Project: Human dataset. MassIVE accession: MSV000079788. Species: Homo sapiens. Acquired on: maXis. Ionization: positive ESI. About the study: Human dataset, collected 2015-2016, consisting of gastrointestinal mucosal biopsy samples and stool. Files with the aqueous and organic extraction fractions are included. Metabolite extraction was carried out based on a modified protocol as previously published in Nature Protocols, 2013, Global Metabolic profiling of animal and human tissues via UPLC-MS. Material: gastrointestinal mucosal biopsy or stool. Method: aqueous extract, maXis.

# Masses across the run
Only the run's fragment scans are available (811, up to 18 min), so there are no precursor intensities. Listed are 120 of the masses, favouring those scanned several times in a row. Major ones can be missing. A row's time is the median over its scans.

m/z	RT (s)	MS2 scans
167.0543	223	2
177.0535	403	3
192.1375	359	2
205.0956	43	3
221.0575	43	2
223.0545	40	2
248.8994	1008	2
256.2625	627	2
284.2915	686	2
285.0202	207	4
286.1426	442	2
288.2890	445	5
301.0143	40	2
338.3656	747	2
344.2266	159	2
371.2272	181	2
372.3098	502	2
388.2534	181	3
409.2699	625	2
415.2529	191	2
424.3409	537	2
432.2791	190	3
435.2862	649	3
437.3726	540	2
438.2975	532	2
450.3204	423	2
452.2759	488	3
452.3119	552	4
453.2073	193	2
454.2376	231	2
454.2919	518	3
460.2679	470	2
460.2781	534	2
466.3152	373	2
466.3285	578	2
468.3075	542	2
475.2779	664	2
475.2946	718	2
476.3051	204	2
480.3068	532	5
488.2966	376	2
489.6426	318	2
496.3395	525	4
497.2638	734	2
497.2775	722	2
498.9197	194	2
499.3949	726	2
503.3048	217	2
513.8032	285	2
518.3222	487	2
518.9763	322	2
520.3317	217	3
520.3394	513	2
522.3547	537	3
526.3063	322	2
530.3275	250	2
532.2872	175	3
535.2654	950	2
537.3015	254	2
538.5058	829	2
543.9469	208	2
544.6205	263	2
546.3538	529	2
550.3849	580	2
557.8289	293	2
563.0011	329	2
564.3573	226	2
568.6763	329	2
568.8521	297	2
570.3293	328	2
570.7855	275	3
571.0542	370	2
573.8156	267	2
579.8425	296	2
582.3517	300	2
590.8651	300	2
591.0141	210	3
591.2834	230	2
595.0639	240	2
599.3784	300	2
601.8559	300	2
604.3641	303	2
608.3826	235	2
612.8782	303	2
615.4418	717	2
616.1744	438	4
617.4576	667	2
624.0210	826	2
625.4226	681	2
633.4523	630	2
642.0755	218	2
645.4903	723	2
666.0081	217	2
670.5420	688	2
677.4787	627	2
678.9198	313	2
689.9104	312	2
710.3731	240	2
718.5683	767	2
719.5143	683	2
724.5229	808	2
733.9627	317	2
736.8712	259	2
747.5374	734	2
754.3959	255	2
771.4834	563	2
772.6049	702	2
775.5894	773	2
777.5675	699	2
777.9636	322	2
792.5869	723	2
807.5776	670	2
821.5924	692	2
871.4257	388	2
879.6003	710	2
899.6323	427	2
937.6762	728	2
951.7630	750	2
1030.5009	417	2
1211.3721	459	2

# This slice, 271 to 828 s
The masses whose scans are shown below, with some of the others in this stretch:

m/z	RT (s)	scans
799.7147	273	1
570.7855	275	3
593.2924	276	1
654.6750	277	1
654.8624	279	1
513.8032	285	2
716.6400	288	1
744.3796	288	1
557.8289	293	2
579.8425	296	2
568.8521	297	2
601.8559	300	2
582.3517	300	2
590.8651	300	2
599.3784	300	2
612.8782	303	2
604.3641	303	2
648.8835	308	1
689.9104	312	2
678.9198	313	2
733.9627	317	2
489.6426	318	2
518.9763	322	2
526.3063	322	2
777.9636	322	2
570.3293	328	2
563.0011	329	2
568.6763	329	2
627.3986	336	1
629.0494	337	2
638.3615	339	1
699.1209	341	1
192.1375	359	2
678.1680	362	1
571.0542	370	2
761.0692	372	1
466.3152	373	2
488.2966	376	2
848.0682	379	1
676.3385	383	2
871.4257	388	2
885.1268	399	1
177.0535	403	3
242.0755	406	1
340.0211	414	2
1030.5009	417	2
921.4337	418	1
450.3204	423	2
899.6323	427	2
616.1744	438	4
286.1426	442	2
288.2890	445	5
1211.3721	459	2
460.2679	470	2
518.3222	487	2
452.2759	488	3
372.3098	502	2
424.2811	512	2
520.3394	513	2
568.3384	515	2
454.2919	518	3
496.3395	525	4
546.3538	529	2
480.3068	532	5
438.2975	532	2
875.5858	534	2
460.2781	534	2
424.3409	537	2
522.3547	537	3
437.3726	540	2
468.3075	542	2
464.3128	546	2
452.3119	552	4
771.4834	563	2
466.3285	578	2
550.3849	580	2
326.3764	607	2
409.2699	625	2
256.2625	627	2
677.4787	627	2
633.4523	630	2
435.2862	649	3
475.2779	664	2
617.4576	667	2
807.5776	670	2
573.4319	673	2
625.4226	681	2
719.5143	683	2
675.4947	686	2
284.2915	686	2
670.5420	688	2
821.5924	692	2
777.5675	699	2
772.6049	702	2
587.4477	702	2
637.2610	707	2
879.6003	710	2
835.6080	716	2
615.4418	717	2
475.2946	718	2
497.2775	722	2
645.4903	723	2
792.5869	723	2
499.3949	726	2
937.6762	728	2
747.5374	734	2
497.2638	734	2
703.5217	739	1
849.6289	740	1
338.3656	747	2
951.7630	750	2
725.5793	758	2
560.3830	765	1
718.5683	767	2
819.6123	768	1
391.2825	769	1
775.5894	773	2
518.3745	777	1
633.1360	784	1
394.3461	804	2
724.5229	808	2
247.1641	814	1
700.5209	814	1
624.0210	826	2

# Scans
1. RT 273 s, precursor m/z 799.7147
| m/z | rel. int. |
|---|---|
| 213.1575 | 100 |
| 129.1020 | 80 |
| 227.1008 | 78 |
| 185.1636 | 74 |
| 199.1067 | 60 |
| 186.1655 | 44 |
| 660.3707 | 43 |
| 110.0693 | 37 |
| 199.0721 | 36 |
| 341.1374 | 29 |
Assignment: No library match. No formula scored well.

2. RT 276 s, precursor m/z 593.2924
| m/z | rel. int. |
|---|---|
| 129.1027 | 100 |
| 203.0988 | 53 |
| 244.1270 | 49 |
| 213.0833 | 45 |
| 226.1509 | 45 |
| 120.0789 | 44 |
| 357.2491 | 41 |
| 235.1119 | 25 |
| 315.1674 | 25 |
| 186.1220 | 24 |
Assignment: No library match. No formula scored well.

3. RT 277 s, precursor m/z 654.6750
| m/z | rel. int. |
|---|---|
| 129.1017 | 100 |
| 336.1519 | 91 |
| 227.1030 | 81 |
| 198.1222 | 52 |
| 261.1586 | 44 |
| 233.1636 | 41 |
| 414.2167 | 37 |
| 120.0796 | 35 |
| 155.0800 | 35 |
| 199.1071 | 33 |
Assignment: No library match. No formula scored well. Small ions: 120.0796 C8H10N+. Possible markers: 120.0796 (phenylalanine immonium).

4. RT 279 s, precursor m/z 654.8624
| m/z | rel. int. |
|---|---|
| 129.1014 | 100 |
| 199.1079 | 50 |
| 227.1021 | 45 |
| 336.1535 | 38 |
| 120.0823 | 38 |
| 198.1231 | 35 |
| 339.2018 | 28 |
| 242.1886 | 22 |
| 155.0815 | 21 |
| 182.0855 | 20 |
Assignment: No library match. No formula scored well.

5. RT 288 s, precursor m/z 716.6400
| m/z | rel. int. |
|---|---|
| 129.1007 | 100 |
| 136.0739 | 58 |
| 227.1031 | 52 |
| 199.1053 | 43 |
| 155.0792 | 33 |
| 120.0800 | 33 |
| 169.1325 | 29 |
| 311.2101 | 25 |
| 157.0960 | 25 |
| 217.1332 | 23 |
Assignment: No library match. No formula scored well. Small ions: 120.0800 C8H10N+. Possible markers: 120.0800 (phenylalanine immonium).

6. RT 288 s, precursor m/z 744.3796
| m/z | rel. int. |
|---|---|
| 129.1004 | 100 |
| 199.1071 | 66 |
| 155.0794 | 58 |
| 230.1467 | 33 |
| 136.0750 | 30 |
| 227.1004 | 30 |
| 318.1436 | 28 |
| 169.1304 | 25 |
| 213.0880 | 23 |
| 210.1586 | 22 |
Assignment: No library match. No formula scored well.

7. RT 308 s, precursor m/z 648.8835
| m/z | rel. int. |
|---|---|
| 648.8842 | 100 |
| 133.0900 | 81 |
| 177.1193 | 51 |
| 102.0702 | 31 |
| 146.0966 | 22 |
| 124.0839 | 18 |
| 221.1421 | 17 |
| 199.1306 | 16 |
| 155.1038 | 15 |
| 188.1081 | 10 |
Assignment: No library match. No formula scored well. Small ions: 146.0966 C10H12N+.

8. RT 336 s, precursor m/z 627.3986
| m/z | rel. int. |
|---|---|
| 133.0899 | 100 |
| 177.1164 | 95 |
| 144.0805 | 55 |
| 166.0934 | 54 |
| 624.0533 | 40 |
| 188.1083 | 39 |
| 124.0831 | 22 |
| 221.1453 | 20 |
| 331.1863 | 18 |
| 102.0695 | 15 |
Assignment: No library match. No formula scored well. Small ions: 144.0805 C10H10N+.

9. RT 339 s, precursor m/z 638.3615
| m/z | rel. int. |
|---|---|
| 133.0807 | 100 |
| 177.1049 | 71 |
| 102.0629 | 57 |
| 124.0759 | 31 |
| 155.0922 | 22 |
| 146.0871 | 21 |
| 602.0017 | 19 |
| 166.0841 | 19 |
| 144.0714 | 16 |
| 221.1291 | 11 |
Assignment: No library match. No formula scored well. Small ions: 124.0759 C7H10NO+.

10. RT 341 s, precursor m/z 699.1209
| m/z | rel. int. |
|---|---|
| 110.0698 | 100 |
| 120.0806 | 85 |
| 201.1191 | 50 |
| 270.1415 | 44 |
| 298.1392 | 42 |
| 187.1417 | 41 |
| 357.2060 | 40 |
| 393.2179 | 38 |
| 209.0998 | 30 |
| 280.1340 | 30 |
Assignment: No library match. No formula scored well. Small ions: 120.0806 C8H10N+. Possible markers: 120.0806 (phenylalanine immonium).

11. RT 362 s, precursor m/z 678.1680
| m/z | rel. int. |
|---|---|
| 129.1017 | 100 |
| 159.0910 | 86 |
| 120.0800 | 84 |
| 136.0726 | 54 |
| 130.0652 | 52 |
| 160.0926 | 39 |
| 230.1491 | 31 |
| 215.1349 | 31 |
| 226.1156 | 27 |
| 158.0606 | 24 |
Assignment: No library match. No formula scored well. Small ions: 130.0652 C9H8N+, 120.0800 C8H10N+. Possible markers: 130.0652 (indole methylene), 120.0800 (phenylalanine immonium).

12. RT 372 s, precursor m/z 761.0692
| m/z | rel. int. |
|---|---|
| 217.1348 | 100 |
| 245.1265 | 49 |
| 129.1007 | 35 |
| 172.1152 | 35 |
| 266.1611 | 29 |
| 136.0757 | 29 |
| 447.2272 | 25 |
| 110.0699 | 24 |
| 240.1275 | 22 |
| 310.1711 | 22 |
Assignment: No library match. No formula scored well. Small ions: 136.0757 C8H10NO+. Possible markers: 136.0757 (tyrosine immonium).

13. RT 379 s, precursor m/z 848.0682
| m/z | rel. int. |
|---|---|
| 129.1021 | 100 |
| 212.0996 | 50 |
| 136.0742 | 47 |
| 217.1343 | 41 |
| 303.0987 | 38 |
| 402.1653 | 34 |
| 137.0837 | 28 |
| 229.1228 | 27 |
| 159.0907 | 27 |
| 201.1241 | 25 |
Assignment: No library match. No formula scored well. Small ions: 129.1021 C6H13N2O+.

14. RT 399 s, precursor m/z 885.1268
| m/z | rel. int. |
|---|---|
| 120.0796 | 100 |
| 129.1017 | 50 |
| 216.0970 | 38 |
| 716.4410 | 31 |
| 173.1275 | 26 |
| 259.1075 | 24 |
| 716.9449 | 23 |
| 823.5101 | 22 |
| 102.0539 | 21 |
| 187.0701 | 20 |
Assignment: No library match. No formula scored well. Small ions: 120.0796 C8H10N+, 102.0539 C4H8NO2+. Possible markers: 120.0796 (phenylalanine immonium).

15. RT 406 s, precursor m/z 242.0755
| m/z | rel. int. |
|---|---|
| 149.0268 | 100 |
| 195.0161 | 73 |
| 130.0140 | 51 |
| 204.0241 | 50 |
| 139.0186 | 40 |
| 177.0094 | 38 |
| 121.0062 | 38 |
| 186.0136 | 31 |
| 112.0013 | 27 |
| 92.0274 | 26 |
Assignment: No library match. No formula scored well. Mass differences fit C4H8 to 186.0136. Small ions: 112.0013 C4H2NO3+.

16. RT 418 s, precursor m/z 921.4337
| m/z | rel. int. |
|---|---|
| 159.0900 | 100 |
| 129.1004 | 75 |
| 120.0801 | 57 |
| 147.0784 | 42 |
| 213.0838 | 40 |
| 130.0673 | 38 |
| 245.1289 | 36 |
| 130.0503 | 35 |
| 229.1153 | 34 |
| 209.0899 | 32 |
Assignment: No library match. No formula scored well. Small ions: 120.0801 C8H10N+. Possible markers: 120.0801 (phenylalanine immonium).

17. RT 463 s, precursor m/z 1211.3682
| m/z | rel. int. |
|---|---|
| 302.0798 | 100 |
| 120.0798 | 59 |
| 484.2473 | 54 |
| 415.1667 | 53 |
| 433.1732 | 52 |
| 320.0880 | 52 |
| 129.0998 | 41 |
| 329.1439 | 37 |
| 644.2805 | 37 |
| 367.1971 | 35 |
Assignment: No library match. No formula scored well. Small ions: 120.0798 C8H10N+. Possible markers: 120.0798 (phenylalanine immonium).

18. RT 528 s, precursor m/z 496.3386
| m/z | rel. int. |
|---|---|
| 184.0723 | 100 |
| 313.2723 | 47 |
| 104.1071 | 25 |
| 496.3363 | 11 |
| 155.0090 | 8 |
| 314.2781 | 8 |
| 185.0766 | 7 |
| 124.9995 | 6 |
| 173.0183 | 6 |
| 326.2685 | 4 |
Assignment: [M+H]+ of LPC 16:0, C24H50NO7P (rule-based lipid annotation). The spectrum gives chain length, not branching or attachment site.
Assigned peaks:
  104.1071 C5H14NO+
  124.9995 C2H6O4P+
  155.0090 C3H8O5P+
  173.0183 C3H10O6P+
  184.0723 C5H15NO4P+
  313.2723 C19H37O3+
  326.2685 C19H36NO3+
  496.3363 precursor

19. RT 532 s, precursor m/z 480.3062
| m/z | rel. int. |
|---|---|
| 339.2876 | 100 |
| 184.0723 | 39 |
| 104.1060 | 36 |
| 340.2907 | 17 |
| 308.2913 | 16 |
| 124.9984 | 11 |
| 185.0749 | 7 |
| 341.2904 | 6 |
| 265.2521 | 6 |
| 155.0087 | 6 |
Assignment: The ion is C23H47NO7P+. Class: Glycerophospholipids.
Assigned peaks:
  104.1060 C5H14NO+
  124.9984 C2H6O4P+
  155.0087 C3H8O5P+
  184.0723 C5H15NO4P+
  265.2521 C18H33O+
  308.2913 C20H38NO+
  339.2876 C21H39O3+

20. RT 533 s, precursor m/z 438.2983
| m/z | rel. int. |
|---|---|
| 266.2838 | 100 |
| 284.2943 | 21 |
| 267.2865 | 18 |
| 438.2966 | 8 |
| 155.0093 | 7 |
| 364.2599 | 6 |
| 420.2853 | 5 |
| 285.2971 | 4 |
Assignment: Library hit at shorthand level: LPE O-16:1 | C21H44NO6P | [M+H]+. The chain is known only by its carbons and double bonds. (ether lysophosphatidylethanolamine).
Assigned peaks:
  155.0093 C3H8O5P+
  266.2838 C18H36N+
  284.2943 C18H38NO+
  364.2599 C18H39NO4P+
  420.2853 C21H43NO5P+
  438.2966 precursor

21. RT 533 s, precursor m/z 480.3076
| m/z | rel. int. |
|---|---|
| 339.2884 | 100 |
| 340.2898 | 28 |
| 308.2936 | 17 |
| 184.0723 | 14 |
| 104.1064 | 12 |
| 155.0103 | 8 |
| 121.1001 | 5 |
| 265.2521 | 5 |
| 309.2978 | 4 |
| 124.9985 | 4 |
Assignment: The ion is C23H47NO7P+. Class: Glycerophospholipids.
Assigned peaks:
  104.1064 C5H14NO+
  121.1001 C9H13+
  124.9985 C2H6O4P+
  184.0723 C5H15NO4P+
  265.2521 C18H33O+
  308.2936 C20H38NO+
  339.2884 C21H39O3+

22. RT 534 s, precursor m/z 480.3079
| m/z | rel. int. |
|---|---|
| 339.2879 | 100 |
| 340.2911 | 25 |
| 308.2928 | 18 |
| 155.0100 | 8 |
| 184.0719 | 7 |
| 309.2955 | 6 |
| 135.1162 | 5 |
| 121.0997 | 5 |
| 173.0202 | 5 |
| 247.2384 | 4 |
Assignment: The ion is C23H47NO7P+. Class: Glycerophospholipids.
Assigned peaks:
  121.0997 C9H13+
  135.1162 C10H15+
  155.0100 C3H8O5P+
  173.0202 C3H10O6P+
  184.0719 C5H15NO4P+
  247.2384 C18H31+
  308.2928 C20H38NO+
  339.2879 C21H39O3+

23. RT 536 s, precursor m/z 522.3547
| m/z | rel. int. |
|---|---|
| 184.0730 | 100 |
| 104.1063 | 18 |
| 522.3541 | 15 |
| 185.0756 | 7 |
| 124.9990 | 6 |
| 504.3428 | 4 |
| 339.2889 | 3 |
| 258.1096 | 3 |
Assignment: [M+H]+ of LPC 18:1, C26H52NO7P (rule-based lipid annotation).
Assigned peaks:
  104.1063 C5H14NO+
  124.9990 C2H6O4P+
  504.3428 C26H51NO6P+
  522.3541 precursor

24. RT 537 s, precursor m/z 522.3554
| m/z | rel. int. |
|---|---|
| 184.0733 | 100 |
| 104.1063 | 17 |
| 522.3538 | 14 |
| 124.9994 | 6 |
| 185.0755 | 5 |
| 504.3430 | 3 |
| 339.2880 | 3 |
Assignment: LPC 18:1, C26H52NO7P, [M+H]+; lysophosphatidylcholine by its class-specific fragments. Double-bond position and branching are not determined.
Assigned peaks:
  104.1063 C5H14NO+
  124.9994 C2H6O4P+
  522.3538 precursor

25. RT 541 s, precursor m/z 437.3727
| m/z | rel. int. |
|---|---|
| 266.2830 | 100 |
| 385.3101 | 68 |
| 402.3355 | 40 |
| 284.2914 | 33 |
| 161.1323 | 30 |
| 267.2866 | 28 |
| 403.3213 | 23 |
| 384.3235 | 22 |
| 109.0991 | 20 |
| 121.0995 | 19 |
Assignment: Formula C26H48N2O3 ([M+H]+), rings plus double bonds: 4. No structure assigned.
Assigned peaks:
  109.0991 C8H13+
  121.0995 C9H13+
  161.1323 C12H17+
  266.2830 C18H36N+
  284.2914 C18H38NO+
  384.3235 C26H42NO+
  402.3355 C26H44NO2+

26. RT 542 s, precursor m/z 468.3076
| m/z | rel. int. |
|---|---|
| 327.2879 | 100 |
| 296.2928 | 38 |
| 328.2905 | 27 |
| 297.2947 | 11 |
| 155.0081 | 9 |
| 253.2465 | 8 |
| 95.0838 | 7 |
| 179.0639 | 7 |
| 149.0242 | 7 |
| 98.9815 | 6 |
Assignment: lysophosphatidylethanolamine; LPE 17:0; C22H46NO7P; [M+H]+.
Assigned peaks:
  95.0838 C7H11+
  155.0081 C3H8O5P+
  296.2928 C19H38NO+
  327.2879 C20H39O3+

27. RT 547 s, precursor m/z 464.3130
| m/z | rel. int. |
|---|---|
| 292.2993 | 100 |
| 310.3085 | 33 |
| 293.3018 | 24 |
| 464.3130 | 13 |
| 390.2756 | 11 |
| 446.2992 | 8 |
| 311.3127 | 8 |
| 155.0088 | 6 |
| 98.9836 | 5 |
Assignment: [M+H]+ of LPE O-18:2, C23H46NO6P; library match, given at the level the spectrum supports. The chain is known only by its carbons and double bonds. (ether lysophosphatidylethanolamine).
Assigned peaks:
  155.0088 C3H8O5P+
  292.2993 C20H38N+
  310.3085 C20H40NO+
  390.2756 C20H41NO4P+
  446.2992 C23H45NO5P+
  464.3130 precursor

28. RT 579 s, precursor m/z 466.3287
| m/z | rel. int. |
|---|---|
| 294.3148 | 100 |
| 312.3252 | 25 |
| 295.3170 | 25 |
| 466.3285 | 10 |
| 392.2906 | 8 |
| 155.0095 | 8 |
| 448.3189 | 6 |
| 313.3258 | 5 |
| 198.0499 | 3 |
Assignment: Ion C23H49NO6P+, likely [M+H]+ of C23H48NO6P; structure open. Class: Glycerophospholipids.
Ranked candidates for C23H48NO6P [M+H]+:
  CCCCCCCCC=CCCCCCCCCNCCOP(=O)(O)OCC(O)CO (in silico): 0.09
  something else: 0.91
Assigned peaks:
  155.0095 C3H8O5P+
  294.3148 C20H40N+
  312.3252 C20H42NO+
  392.2906 C20H43NO4P+
  448.3189 C23H47NO5P+
  466.3285 precursor

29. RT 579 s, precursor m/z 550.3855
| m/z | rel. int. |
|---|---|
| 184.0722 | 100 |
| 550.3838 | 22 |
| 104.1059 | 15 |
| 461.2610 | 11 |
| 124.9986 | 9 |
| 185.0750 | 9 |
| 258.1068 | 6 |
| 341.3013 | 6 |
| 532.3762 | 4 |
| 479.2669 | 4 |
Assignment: LPC 20:1, C28H56NO7P, [M+H]+; lysophosphatidylcholine by its class-specific fragments. The chain is known only by its carbons and double bonds.
Assigned peaks:
  104.1059 C5H14NO+
  124.9986 C2H6O4P+
  184.0722 C5H15NO4P+
  258.1068 C8H21NO6P+
  341.3013 C21H41O3+
  532.3762 C28H55NO6P+
  550.3838 precursor

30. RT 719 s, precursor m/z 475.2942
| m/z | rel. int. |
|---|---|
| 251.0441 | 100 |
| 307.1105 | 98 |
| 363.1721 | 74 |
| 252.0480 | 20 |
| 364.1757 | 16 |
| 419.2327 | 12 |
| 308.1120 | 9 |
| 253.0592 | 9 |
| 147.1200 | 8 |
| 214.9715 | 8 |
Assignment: Ion formula probably C28H44O4P+. A better scan would help confirm this.
Ranked candidates for C28H43O4P [M+H]+:
  CC(C)(C)CC(C)(C)c1ccc(OP(=O)(O)Oc2ccc(C(C)(C)CC(C)(C)C)cc2)cc1: 0.19
  bis(2,4-ditert-butylphenyl) hydrogen phosphate, CC(C)(C)c1ccc(OP(=O)(O)Oc2ccc(C(C)(C)C)cc2C(C)(C)C)c(C(C)(C)C)c1: 0.06
  bis(4-tert-butylphenyl) 2-ethylhexyl phosphate, CCCCC(CC)COP(=O)(Oc1ccc(C(C)(C)C)cc1)Oc1ccc(C(C)(C)C)cc1: 0.05
  bis(4-octylphenyl) hydrogen phosphate, CCCCCCCCc1ccc(OP(=O)(O)Oc2ccc(CCCCCCCC)cc2)cc1: 0.04
  something else: 0.66
Assigned peaks:
  251.0441 C12H12O4P+
  253.0592 C12H14O4P+
  363.1721 C20H28O4P+
  419.2327 C24H36O4P+

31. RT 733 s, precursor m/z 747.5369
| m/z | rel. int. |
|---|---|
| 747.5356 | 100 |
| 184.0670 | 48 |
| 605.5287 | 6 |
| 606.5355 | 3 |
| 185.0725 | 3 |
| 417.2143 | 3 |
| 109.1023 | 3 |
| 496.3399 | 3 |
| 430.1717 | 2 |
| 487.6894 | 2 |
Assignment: Ion formula probably C43H76N2O6P+. A better scan would help confirm this.

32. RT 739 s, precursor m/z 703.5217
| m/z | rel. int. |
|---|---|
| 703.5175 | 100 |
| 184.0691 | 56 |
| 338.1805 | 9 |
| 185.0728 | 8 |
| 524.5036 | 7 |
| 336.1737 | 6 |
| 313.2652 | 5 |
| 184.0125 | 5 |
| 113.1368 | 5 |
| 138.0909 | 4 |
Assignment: Ion formula probably C39H76O8P+. A better scan would help confirm this.

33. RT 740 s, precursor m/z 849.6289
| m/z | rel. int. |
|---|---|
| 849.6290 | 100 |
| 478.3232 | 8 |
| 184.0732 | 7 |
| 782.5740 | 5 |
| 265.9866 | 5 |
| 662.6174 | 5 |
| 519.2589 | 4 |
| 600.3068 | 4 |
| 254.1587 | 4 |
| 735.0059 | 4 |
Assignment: Ion formula probably C45H90N2O10P+. This ion alone may not settle the call.

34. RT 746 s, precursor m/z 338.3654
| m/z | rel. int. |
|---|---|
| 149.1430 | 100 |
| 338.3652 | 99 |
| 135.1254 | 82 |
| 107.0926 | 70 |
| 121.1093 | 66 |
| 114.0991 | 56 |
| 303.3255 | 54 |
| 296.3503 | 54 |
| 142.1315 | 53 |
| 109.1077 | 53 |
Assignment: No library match. No formula scored well. Mass differences fit H2O + NH3 to 303.3255.

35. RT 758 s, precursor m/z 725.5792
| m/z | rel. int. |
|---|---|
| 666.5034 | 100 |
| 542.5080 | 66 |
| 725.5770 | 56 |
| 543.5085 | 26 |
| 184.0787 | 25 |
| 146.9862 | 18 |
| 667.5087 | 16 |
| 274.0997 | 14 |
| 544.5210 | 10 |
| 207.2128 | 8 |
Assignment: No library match. No formula scored well. Mass differences fit C3H9N to 666.5034.

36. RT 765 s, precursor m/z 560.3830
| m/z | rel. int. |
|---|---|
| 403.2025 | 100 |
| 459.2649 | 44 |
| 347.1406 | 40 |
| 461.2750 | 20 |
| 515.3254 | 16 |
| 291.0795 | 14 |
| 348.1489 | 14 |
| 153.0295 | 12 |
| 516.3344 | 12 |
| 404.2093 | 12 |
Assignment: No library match. No formula scored well. Mass differences fit C2H7N to 515.3254.

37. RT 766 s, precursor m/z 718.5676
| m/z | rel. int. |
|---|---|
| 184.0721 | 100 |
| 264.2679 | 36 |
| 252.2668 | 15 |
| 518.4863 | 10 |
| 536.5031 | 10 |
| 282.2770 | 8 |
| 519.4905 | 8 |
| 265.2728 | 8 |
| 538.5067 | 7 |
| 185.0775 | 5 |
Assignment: Probably PC O-32:1, C40H80NO7P, as [M+H]+. A better scan would help confirm this.
Assigned peaks:
  184.0721 C5H15NO4P+
  252.2668 C17H34N+
  264.2679 C18H34N+
  282.2770 C18H36NO+
  518.4863 C34H64NO2+
  536.5031 C34H66NO3+

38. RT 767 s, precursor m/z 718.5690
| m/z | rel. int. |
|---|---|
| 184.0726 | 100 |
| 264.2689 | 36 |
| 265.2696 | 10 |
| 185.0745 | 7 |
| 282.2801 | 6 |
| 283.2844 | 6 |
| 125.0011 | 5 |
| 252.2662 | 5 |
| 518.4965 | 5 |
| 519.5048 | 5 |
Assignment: Level 3: PC O-32:1 | C40H80NO7P | [M+H]+. Sum composition; the individual chains are not resolved.
Assigned peaks:
  184.0726 C5H15NO4P+
  252.2662 C17H34N+
  264.2689 C18H34N+

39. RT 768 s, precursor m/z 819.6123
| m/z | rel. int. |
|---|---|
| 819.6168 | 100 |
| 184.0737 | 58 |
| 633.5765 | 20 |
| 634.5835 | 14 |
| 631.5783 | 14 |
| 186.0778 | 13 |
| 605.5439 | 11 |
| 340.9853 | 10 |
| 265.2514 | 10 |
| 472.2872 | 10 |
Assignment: A weak lead: PC 36:2;O, C44H84NO9P, [M+NH4]+. A better scan would help confirm this.
Assigned peaks:
  265.2514 C18H33O+
  634.5835 C37H81NO4P+
  819.6168 precursor

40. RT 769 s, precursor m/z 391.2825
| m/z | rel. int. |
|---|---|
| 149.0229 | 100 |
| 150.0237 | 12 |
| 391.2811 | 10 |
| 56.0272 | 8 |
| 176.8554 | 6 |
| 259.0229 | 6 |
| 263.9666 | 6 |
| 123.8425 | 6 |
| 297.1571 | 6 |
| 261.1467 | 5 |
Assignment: [M+H]+ of C24H38O4; a weak lead is Dioctyl Phthalate, CCCCCCCCOC(=O)c1ccccc1C(=O)OCCCCCCCC or something close to it. Class: Benzene and substituted derivatives.
Assigned peaks:
  149.0229 C8H5O3+
  261.1467 C16H21O3+
  391.2811 precursor

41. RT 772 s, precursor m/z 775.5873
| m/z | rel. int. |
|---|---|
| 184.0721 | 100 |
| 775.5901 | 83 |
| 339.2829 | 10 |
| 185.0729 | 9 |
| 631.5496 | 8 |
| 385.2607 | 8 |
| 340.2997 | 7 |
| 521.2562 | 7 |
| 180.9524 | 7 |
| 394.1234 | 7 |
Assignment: Probably PC 34:2, C42H80NO8P, as [M+NH4]+. A better scan would help confirm this.
Assigned peaks:
  180.9524 C3H2O7P+
  184.0721 C5H15NO4P+
  340.2997 C24H38N+
  775.5901 precursor

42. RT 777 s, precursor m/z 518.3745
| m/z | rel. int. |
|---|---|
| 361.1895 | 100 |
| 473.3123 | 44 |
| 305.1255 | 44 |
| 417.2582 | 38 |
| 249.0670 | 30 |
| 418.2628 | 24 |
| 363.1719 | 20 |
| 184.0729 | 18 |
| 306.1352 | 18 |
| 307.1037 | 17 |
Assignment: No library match. No formula scored well. Mass differences fit C2H7N to 473.3123.

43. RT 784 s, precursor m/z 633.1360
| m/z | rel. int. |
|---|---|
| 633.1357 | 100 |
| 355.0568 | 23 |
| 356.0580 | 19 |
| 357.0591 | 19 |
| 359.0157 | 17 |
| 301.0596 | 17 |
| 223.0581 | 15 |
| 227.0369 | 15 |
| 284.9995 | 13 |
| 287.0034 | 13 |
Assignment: Ion formula probably C27H30NaO16+. A better scan would help confirm this.
Assigned peaks:
  223.0581 C11H11O5+
  227.0369 C6H11O9+
  287.0034 C10H7O10+
  633.1357 precursor

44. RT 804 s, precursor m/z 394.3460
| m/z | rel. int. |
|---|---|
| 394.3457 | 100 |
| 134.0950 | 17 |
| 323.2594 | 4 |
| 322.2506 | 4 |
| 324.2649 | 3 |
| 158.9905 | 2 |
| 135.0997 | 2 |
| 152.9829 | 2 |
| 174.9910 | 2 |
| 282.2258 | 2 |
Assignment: Tentatively DODPA, CC(C)(C)CC(C)(C)c1ccc(Nc2ccc(C(C)(C)CC(C)(C)C)cc2)cc1 (C28H43N, [M+H]+). Class: Benzene and substituted derivatives.
Ranked candidates for C28H43N [M+H]+:
  DODPA, CC(C)(C)CC(C)(C)c1ccc(Nc2ccc(C(C)(C)CC(C)(C)C)cc2)cc1: 0.53
  CCC(C)CC(C)(C)c1ccc(Nc2ccc(C(C)(C)CC(C)(C)C)cc2)cc1: 0.05
  something else: 0.42
Assigned peaks:
  134.0950 C9H12N+
  322.2506 C23H32N+
  324.2649 C23H34N+
  394.3457 precursor

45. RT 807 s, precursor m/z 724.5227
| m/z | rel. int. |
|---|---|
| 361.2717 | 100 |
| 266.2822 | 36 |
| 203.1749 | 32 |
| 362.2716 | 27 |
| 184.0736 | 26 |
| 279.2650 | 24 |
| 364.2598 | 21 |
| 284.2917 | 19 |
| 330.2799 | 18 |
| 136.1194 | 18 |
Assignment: Ion formula probably C41H75NO7P+.
Assigned peaks:
  266.2822 C18H36N+
  279.2650 C19H35O+
  284.2917 C18H38NO+
  361.2717 C23H37O3+

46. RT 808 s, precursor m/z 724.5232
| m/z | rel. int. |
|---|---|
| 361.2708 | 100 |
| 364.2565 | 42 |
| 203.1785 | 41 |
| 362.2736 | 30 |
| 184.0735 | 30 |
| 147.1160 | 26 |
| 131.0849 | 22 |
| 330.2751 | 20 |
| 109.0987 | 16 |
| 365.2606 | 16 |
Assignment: The ion is C41H75NO7P+.
Assigned peaks:
  131.0849 C10H11+
  147.1160 C11H15+
  203.1785 C15H23+
  330.2751 C22H36NO+
  361.2708 C23H37O3+
  364.2565 C18H39NO4P+

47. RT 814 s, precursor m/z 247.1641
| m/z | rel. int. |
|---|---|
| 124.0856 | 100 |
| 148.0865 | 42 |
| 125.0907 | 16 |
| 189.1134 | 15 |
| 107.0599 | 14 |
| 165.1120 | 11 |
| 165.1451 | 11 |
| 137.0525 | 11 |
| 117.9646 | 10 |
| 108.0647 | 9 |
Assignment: Ion formula probably C11H23N2O4+.

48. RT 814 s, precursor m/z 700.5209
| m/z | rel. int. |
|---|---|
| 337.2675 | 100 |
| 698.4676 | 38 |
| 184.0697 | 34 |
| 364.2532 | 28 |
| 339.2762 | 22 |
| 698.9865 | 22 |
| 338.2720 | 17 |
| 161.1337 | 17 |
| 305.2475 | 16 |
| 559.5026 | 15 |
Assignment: The ion is C39H75NO7P+. A better scan would help confirm this.

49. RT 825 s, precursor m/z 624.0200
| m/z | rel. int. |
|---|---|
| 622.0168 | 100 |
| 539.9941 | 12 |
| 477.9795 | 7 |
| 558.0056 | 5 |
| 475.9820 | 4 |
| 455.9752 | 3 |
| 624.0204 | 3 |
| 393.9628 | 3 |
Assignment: Reads as inorganic or metal-containing ion.

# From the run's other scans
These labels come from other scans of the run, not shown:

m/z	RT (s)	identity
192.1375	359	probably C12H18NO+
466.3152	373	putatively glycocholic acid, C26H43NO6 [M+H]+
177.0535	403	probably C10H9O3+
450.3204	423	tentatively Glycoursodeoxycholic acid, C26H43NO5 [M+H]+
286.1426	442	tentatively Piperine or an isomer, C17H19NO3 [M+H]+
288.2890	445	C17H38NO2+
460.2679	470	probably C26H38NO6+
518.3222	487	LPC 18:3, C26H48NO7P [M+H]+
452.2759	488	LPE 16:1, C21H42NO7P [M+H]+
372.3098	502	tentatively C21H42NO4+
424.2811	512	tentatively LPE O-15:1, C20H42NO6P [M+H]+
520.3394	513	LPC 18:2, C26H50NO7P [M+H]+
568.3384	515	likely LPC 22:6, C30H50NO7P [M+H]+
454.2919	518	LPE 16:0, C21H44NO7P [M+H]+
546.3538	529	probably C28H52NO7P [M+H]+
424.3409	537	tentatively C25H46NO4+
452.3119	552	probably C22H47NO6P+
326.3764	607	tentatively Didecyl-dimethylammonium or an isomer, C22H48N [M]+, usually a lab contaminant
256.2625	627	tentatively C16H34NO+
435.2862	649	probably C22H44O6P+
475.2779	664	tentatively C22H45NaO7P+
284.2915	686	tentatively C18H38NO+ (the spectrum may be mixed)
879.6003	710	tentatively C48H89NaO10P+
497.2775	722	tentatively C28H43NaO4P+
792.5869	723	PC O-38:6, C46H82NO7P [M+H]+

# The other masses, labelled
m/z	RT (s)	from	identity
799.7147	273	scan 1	unlabelled
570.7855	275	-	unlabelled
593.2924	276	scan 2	unlabelled
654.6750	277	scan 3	unlabelled
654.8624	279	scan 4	unlabelled
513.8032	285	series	likely an ethoxylated polymer, one of a series 44.026 Da apart in neutral mass
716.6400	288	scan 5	unlabelled
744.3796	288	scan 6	unlabelled
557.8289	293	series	likely an ethoxylated polymer, one of a series 44.026 Da apart in neutral mass
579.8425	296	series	likely an ethoxylated polymer, one of a series 44.026 Da apart in neutral mass
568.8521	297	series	likely an ethoxylated polymer, one of a series 44.026 Da apart in neutral mass
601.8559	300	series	likely an ethoxylated polymer, one of a series 44.026 Da apart in neutral mass
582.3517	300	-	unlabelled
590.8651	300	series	likely an ethoxylated polymer, one of a series 44.026 Da apart in neutral mass
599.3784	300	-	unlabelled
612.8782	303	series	likely an ethoxylated polymer, one of a series 44.026 Da apart in neutral mass
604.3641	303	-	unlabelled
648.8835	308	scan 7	unlabelled
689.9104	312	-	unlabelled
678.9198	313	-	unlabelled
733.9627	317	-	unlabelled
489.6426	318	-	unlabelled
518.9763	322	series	likely an ethoxylated polymer, one of a series 44.026 Da apart in neutral mass
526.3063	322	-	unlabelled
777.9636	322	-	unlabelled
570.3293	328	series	likely an ethoxylated polymer, one of a series 44.026 Da apart in neutral mass
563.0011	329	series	likely an ethoxylated polymer, one of a series 44.026 Da apart in neutral mass
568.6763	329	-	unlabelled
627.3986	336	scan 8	unlabelled
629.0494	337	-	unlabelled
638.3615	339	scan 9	unlabelled
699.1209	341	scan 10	unlabelled
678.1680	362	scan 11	unlabelled
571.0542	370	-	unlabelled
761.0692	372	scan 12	unlabelled
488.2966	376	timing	probably [M+Na]+ of the molecule that gives 466.3152 (putatively glycocholic acid)
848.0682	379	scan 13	unlabelled
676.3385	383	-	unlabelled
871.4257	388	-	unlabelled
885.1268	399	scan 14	unlabelled
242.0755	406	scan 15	unlabelled
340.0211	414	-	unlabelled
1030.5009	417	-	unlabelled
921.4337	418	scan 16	unlabelled
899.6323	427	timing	probably [2M+H]+ of the molecule that gives 450.3204 (tentatively Glycoursodeoxycholic acid)
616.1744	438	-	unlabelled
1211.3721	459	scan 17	unlabelled
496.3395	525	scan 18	LPC 16:0, C24H50NO7P [M+H]+
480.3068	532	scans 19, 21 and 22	C23H47NO7P+
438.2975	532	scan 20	putatively LPE O-16:1, C21H44NO6P [M+H]+
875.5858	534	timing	probably [2M+H]+ of the molecule that gives 438.2975 (putatively LPE O-16:1)
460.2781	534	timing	probably [M+Na]+ of the molecule that gives 438.2975 (putatively LPE O-16:1)
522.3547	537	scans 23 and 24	LPC 18:1, C26H52NO7P [M+H]+
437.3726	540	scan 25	probably C26H48N2O3 [M+H]+
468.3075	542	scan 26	LPE 17:0, C22H46NO7P [M+H]+
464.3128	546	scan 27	putatively LPE O-18:2, C23H46NO6P [M+H]+
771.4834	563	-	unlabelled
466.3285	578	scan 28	probably C23H48NO6P [M+H]+
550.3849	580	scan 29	LPC 20:1, C28H56NO7P [M+H]+
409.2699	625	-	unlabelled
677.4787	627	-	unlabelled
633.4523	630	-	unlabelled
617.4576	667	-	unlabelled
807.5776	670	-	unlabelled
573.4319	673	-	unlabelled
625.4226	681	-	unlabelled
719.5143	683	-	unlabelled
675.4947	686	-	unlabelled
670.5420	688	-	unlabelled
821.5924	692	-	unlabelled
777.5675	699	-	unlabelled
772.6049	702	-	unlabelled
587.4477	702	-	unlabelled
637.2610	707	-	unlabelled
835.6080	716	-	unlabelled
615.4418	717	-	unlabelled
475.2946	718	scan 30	tentatively C28H44O4P+
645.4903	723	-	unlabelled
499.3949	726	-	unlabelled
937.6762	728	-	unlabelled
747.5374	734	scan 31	tentatively C43H76N2O6P+
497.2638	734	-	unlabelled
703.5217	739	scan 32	tentatively C39H76O8P+
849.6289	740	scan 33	tentatively C45H90N2O10P+
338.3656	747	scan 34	unlabelled
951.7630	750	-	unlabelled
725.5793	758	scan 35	unlabelled
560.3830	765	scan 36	unlabelled
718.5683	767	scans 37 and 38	likely PC O-32:1, C40H80NO7P [M+H]+
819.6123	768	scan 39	tentatively PC 36:2;O, C44H84NO9P [M+NH4]+
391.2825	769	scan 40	tentatively Dioctyl Phthalate or an isomer, C24H38O4 [M+H]+, usually a lab contaminant
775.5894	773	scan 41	likely PC 34:2, C42H80NO8P [M+NH4]+
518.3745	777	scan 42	unlabelled
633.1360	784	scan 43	tentatively C27H30NaO16+
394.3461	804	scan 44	tentatively DODPA, C28H43N [M+H]+, usually a lab contaminant
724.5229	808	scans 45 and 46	tentatively C41H75NO7P+
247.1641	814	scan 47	tentatively C11H23N2O4+
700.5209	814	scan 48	probably C39H75NO7P+
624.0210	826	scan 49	probably an inorganic or metal-containing ion

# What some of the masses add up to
- At 373 s, 2 masses probably come from one molecule, putatively glycocholic acid (C26H43NO6): 466.3152 [M+H]+ and 488.2966 [M+Na]+.
- At 423 s, 2 masses probably come from one molecule, tentatively Glycoursodeoxycholic acid (C26H43NO5): 450.3204 [M+H]+ and 899.6323 [2M+H]+.
- At 532 s, 3 masses probably come from one molecule, putatively LPE O-16:1 (C21H44NO6P): 438.2975 [M+H]+, 460.2781 [M+Na]+ and 875.5858 [2M+H]+.